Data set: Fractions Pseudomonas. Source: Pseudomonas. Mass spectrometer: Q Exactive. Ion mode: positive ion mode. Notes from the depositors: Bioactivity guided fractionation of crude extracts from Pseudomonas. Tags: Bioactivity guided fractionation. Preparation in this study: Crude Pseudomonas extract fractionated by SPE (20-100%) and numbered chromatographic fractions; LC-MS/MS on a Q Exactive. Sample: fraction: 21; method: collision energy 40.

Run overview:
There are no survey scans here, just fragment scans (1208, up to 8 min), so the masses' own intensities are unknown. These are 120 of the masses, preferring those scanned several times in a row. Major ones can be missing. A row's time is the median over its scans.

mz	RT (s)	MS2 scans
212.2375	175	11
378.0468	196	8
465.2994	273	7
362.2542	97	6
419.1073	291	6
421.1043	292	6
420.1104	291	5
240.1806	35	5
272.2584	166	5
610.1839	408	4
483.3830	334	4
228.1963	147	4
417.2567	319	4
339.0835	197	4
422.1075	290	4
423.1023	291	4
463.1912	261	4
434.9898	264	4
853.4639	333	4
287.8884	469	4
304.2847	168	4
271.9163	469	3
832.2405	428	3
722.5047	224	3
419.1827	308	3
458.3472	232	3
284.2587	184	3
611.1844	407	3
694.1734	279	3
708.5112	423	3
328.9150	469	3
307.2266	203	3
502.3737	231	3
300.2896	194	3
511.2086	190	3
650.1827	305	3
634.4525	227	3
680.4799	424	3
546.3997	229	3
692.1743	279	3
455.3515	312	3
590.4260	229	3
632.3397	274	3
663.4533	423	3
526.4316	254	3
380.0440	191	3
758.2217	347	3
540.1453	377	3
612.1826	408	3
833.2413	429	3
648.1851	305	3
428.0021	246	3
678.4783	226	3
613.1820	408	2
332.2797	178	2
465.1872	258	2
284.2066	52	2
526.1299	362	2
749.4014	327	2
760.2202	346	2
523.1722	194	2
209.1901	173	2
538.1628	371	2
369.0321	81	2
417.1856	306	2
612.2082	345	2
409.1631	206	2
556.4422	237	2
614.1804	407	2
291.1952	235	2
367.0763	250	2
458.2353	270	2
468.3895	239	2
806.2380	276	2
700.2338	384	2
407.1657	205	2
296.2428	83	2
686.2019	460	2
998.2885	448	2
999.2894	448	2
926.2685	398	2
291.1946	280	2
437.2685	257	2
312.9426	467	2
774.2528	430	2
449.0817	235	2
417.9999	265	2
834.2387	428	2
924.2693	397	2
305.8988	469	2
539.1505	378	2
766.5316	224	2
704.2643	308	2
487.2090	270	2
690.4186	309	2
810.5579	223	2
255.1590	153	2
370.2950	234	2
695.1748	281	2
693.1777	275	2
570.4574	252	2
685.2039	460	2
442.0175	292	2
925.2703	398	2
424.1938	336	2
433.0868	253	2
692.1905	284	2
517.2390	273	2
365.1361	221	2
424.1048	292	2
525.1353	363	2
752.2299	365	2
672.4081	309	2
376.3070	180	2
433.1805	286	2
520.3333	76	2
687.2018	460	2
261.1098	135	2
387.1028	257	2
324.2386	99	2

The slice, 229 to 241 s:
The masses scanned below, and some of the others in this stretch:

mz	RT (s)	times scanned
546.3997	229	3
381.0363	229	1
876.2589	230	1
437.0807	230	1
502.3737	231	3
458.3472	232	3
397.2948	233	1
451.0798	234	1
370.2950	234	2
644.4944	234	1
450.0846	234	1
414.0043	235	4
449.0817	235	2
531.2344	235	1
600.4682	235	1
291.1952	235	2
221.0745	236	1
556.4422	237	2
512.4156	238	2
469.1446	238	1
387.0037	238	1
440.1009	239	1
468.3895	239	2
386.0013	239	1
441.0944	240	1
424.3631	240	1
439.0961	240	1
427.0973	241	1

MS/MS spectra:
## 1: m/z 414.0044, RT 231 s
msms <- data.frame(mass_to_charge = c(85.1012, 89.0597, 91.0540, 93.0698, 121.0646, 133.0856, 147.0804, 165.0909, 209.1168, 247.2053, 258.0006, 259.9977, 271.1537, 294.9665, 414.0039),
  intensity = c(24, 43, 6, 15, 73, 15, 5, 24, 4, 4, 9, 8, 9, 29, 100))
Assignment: Best ion formula, uncertain: C20H12Cl2N3OS+. What was isolated is the M+2 isotope of that ion.

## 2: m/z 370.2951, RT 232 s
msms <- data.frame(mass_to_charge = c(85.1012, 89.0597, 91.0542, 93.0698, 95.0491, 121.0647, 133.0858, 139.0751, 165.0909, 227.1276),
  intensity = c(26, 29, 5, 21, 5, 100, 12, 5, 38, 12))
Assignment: Likely formula C21H36O4 ([M+NH4]+, ion C21H40NO4+). (p = 0.98).
Peaks:
- 85.1012 = C6H13+
- 91.0542 = C7H7+
- 93.0698 = C7H9+
- 95.0491 = C6H7O+
- 121.0647 = C8H9O+
- 139.0751 = C8H11O2+
- 165.0909 = C10H13O2+
- 227.1276 = C12H19O4+ loss of C9H21N
Ranked candidates for C21H36O4 [M+NH4]+:
- 29% CCCCCCC(C)(C)c1ccc(OCCOCCOCCO)cc1
- 71% other

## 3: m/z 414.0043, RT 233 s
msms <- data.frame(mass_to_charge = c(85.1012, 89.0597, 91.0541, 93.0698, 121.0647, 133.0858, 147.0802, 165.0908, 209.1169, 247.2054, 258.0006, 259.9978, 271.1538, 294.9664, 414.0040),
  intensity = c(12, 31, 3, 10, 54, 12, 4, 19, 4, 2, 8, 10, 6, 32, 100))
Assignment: Best ion formula, uncertain: C20H12Cl2N3OS+. What was isolated is the M+2 isotope of that ion.

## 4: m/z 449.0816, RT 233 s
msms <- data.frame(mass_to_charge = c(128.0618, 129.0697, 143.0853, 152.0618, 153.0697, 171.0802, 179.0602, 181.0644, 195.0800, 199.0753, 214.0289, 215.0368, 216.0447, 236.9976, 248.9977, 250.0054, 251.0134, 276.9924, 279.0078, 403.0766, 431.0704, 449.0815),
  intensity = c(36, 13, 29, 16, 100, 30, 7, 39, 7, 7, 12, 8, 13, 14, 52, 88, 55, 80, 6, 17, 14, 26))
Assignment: Tentative formulas, best first: C19H17N2O11+, score 0.61; C25H19Cl2N2O2+, score 0.23. The first would be C19H16N2O11 as [M+H]+. If C19H17N2O11+: fragment formulas: 431.0704 C19H15N2O10+, 403.0766 C18H15N2O9+, 276.9924 C7H5N2O10+, 248.9977 C6H5N2O9+, 236.9976 C5H5N2O9+, 199.0753 C13H11O2+, 195.0800 C14H11O+, 181.0644 C13H9O+, 179.0602 C12H7N2+, 171.0802 C12H11O+, 153.0697 C12H9+, 143.0853 C11H11+, 129.0697 C10H9+. Losses from the precursor: H2O to 431.0704, CH2O2 to 403.0766.

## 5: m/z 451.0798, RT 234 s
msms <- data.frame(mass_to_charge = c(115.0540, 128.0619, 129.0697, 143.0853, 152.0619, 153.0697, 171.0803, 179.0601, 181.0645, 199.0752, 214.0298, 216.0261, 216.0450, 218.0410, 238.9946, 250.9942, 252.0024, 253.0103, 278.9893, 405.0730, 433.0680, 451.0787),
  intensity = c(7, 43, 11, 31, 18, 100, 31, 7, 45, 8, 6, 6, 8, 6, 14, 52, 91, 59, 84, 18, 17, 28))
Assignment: Tentative formulas, best first: C19H19N2O9S+, score 0.64; C21H20ClO9+, score 0.10. The first would be C19H18N2O9S as [M+H]+. If C19H19N2O9S+: assigned product ions: 433.0680 C19H17N2O8S+, 405.0730 C18H17N2O7S+, 179.0601 C12H7N2+, 171.0803 C12H11O+, 143.0853 C11H11+, 129.0697 C10H9+, 115.0540 C9H7+. Losses from the precursor: H2O to 433.0680, CH2O2 to 405.0730.

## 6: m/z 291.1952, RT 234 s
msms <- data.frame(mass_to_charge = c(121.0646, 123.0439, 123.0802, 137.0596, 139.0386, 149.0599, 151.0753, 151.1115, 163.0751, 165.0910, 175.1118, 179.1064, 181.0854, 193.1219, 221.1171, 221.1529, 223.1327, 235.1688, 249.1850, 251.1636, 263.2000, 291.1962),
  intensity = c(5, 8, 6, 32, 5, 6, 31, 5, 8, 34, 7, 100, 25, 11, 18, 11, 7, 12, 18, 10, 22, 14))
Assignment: Composition C18H27O3+; not identified further. (p = 0.99).
Peaks:
- 121.0646 = C8H9O+ loss of C10H18O2
- 123.0439 = C7H7O2+ loss of C11H20O
- 123.0802 = C8H11O+ loss of C10H16O2
- 137.0596 = C8H9O2+ loss of C10H18O
- 139.0386 = C7H7O3+ loss of C11H20
- 149.0599 = C9H9O2+ loss of C9H18O
- 151.0753 = C9H11O2+ loss of C9H16O
- 151.1115 = C10H15O+ loss of C8H12O2
- 163.0751 = C10H11O2+ loss of C8H16O
- 165.0910 = C10H13O2+ loss of C8H14O
- 175.1118 = C12H15O+ loss of C6H12O2
- 179.1064 = C11H15O2+ loss of C7H12O
- 181.0854 = C10H13O3+ loss of C8H14
- 193.1219 = C12H17O2+ loss of C6H10O
- 221.1171 = C13H17O3+ loss of C5H10
- 221.1529 = C14H21O2+ loss of C4H6O
- 223.1327 = C13H19O3+ loss of C5H8
- 235.1688 = C15H23O2+ loss of C3H4O
- 249.1850 = C16H25O2+ loss of C2H2O
- 251.1636 = C15H23O3+ loss of C3H4
- 263.2000 = C17H27O2+ loss of CO
- 291.1962 = C18H27O3+ precursor

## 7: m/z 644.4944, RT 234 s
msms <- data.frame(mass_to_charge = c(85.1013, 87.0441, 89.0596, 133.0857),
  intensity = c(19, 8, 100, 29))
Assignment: Tentatively CCCCCCCCCCCCOCCOCCOCCOCCOCCOCCOCCOCCOCCOCCO or a related isomer (C32H66O11, [M+NH4]+). (p = 0.53).
Peaks:
- 85.1013 = C6H13+
- 87.0441 = C4H7O2+
- 89.0596 = C4H9O2+
- 133.0857 = C6H13O3+
Ranked candidates for C32H66O11 [M+NH4]+:
- 38% CCCCCCCCCCCCOCCOCCOCCOCCOCCOCCOCCOCCOCCOCCO
- 3% CC(C)CC(C)CC(CC(C)C)OCCOCCOCCOCCOCCOCCOCCOCCOCCOCCO
- 59% other

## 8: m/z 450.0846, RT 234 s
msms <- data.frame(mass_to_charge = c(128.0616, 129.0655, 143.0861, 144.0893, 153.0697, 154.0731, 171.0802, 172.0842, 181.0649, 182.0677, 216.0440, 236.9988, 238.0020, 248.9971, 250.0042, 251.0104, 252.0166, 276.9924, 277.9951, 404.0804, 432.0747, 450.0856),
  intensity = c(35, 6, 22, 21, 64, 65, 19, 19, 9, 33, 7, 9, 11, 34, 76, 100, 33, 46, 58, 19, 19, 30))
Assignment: Tentative formulas, best first: C23H17ClN3O5+, score 0.11. Losses from the precursor: H2O to 432.0747, CH2O2 to 404.0804. Low-mass fragments fit 143.0861 C11H11+.

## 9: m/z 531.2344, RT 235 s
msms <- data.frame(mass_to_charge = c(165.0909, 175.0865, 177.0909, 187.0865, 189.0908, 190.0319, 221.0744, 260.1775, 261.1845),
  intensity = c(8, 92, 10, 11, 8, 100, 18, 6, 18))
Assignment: Tentative formulas, best first: C28H39N2O4S2+, score 0.13.

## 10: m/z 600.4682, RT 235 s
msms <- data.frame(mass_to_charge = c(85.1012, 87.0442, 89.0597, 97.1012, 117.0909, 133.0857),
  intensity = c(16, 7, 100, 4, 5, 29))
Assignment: Formula C30H62O10, ion [M+NH4]+. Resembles Polidocanol (CCCCCCCCCCCCOCCOCCOCCOCCOCCOCCOCCOCCOCCO) but not peak for peak; possibly an isomer. Chain isomers are possible.
Peaks:
- 85.1012 = C6H13+
- 87.0442 = C4H7O2+
- 89.0597 = C4H9O2+
- 97.1012 = C7H13+
- 117.0909 = C6H13O2+
- 133.0857 = C6H13O3+

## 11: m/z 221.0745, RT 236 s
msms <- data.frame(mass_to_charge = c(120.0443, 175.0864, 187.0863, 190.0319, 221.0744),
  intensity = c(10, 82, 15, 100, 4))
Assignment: Composition C11H13N2OS+; not identified further. (p = 0.99).
Peaks:
- 120.0443 = C7H6NO+ loss of C4H7NS
- 175.0864 = C10H11N2O+ loss of CH2S
- 187.0863 = C11H11N2O+ loss of H2S
- 190.0319 = C10H8NOS+ loss of CH5N
- 221.0744 = C11H13N2OS+ precursor

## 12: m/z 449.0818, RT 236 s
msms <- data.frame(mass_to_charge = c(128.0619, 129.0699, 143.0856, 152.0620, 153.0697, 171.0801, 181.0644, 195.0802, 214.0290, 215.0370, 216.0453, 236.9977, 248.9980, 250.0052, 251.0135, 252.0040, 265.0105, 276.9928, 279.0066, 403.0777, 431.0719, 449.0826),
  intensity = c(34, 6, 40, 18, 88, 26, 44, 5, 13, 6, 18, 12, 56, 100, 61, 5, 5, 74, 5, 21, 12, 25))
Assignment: Tentative formulas, best first: C25H19Cl2N2O2+, score 0.10. Losses from the precursor: H2O to 431.0719, CH2O2 to 403.0777. Low-mass fragments fit 143.0856 C11H11+, 129.0699 C10H9+.

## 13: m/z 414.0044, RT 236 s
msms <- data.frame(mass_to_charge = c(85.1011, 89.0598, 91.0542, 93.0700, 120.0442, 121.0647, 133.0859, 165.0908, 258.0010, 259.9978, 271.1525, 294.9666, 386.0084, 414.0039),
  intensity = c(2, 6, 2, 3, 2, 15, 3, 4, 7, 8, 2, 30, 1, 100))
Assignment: Best ion formula, uncertain: C20H12Cl2N3OS+. What was isolated is the M+2 isotope of that ion.

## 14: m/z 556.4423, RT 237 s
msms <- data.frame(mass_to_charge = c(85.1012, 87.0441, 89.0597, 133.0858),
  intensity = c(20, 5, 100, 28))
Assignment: Tentatively Octaethylene glycol monododecyl ether, CCCCCCCCCCCCOCCOCCOCCOCCOCCOCCOCCOCCO or a related isomer (C28H58O9, [M+NH4]+). (p = 0.53).
Peaks:
- 85.1012 = C6H13+
- 87.0441 = C4H7O2+
- 89.0597 = C4H9O2+
- 133.0858 = C6H13O3+
Ranked candidates for C28H58O9 [M+NH4]+:
- 34% Octaethylene glycol monododecyl ether, CCCCCCCCCCCCOCCOCCOCCOCCOCCOCCOCCOCCO
- 66% other

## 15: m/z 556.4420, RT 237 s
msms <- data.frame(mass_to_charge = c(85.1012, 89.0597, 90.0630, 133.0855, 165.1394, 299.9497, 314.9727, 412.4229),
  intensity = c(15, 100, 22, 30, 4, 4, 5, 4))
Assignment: Tentatively Octaethylene glycol monododecyl ether, CCCCCCCCCCCCOCCOCCOCCOCCOCCOCCOCCOCCO or a related isomer (C28H58O9, [M+NH4]+). (p = 0.65).
Peaks:
- 85.1012 = C6H13+
- 89.0597 = C4H9O2+
- 133.0855 = C6H13O3+

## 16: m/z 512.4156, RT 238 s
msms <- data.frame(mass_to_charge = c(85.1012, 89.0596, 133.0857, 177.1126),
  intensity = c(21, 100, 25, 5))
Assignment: Likely formula C26H54O8 ([M+NH4]+, ion C26H58NO8+). (p = 0.97).
Peaks:
- 85.1012 = C6H13+
- 89.0596 = C4H9O2+
- 133.0857 = C6H13O3+
- 177.1126 = C8H17O4+

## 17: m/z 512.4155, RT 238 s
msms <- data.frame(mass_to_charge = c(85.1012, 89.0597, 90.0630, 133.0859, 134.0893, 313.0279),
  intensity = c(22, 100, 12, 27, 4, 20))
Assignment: Tentatively Dodecylheptaglycol, CCCCCCCCCCCCOCCOCCOCCOCCOCCOCCOCCO or a related isomer (C26H54O8, [M+NH4]+). (p = 0.60).
Peaks:
- 85.1012 = C6H13+
- 89.0597 = C4H9O2+
- 133.0859 = C6H13O3+

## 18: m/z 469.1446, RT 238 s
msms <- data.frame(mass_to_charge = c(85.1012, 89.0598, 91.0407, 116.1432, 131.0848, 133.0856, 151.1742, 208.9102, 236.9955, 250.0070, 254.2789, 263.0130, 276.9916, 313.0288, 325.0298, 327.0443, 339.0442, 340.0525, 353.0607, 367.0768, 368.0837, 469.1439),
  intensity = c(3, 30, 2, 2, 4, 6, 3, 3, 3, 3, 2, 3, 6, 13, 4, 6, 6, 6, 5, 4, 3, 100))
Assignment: Low-mass fragments fit 131.0848 C10H11+, 116.1432 C7H18N+, 89.0598 C4H9O2+, 85.1012 C6H13+. Often a marker: 89.0598 (polyethylene glycol unit); isomers are possible.

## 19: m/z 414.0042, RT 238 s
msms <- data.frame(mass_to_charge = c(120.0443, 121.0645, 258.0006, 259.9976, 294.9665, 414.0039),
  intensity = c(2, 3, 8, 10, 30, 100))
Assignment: Best ion formula, uncertain: C20H12Cl2N3OS+. What was isolated is the M+2 isotope of that ion.

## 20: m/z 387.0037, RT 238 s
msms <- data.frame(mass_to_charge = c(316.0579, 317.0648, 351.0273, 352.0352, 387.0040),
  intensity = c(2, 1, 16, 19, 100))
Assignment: Best ion formula, uncertain: C19H11Cl3N3+. What was isolated is the M+1 isotope of that ion.

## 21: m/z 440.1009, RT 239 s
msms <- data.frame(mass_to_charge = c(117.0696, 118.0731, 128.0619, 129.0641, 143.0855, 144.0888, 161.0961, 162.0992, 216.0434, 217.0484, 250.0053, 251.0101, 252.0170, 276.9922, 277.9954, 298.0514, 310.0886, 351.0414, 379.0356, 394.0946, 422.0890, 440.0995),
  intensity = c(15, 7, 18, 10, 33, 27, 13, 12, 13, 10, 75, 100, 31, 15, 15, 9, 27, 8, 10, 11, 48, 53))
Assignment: Losses from the precursor: H2O to 422.0890, CH2O2 to 394.0946. Low-mass fragments fit 143.0855 C11H11+, 117.0696 C9H9+.

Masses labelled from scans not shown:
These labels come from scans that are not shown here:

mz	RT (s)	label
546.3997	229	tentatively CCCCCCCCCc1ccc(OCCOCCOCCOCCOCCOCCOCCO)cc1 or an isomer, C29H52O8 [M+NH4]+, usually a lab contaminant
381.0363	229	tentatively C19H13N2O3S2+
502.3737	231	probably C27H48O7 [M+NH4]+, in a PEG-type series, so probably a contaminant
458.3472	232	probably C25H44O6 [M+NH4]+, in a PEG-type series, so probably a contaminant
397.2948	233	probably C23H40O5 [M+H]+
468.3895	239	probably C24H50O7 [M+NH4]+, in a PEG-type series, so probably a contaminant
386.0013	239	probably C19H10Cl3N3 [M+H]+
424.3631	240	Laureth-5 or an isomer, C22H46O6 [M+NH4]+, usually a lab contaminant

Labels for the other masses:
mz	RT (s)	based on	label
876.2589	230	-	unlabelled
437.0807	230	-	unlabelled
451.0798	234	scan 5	unlabelled
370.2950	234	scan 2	probably C21H36O4 [M+NH4]+
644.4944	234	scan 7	tentatively CCCCCCCCCCCCOCCOCCOCCOCCOCCOCCOCCOCCOCCOCCO or an isomer, C32H66O11 [M+NH4]+, usually a lab contaminant
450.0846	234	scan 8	unlabelled
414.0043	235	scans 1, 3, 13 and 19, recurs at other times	perhaps an isotope peak of C20H12Cl2N3OS+ (perhaps background, or a peak's tail)
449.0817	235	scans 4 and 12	unlabelled
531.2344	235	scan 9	unlabelled
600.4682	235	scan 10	tentatively Polidocanol or an isomer, C30H62O10 [M+NH4]+, usually a lab contaminant
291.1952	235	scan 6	C18H27O3+
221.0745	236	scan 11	C11H13N2OS+
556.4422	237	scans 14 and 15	tentatively Octaethylene glycol monododecyl ether or an isomer, C28H58O9 [M+NH4]+, usually a lab contaminant
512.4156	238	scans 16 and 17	tentatively Dodecylheptaglycol or an isomer, C26H54O8 [M+NH4]+, usually a lab contaminant
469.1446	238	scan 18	unlabelled
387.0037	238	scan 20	perhaps an isotope peak of C19H11Cl3N3+
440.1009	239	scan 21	unlabelled
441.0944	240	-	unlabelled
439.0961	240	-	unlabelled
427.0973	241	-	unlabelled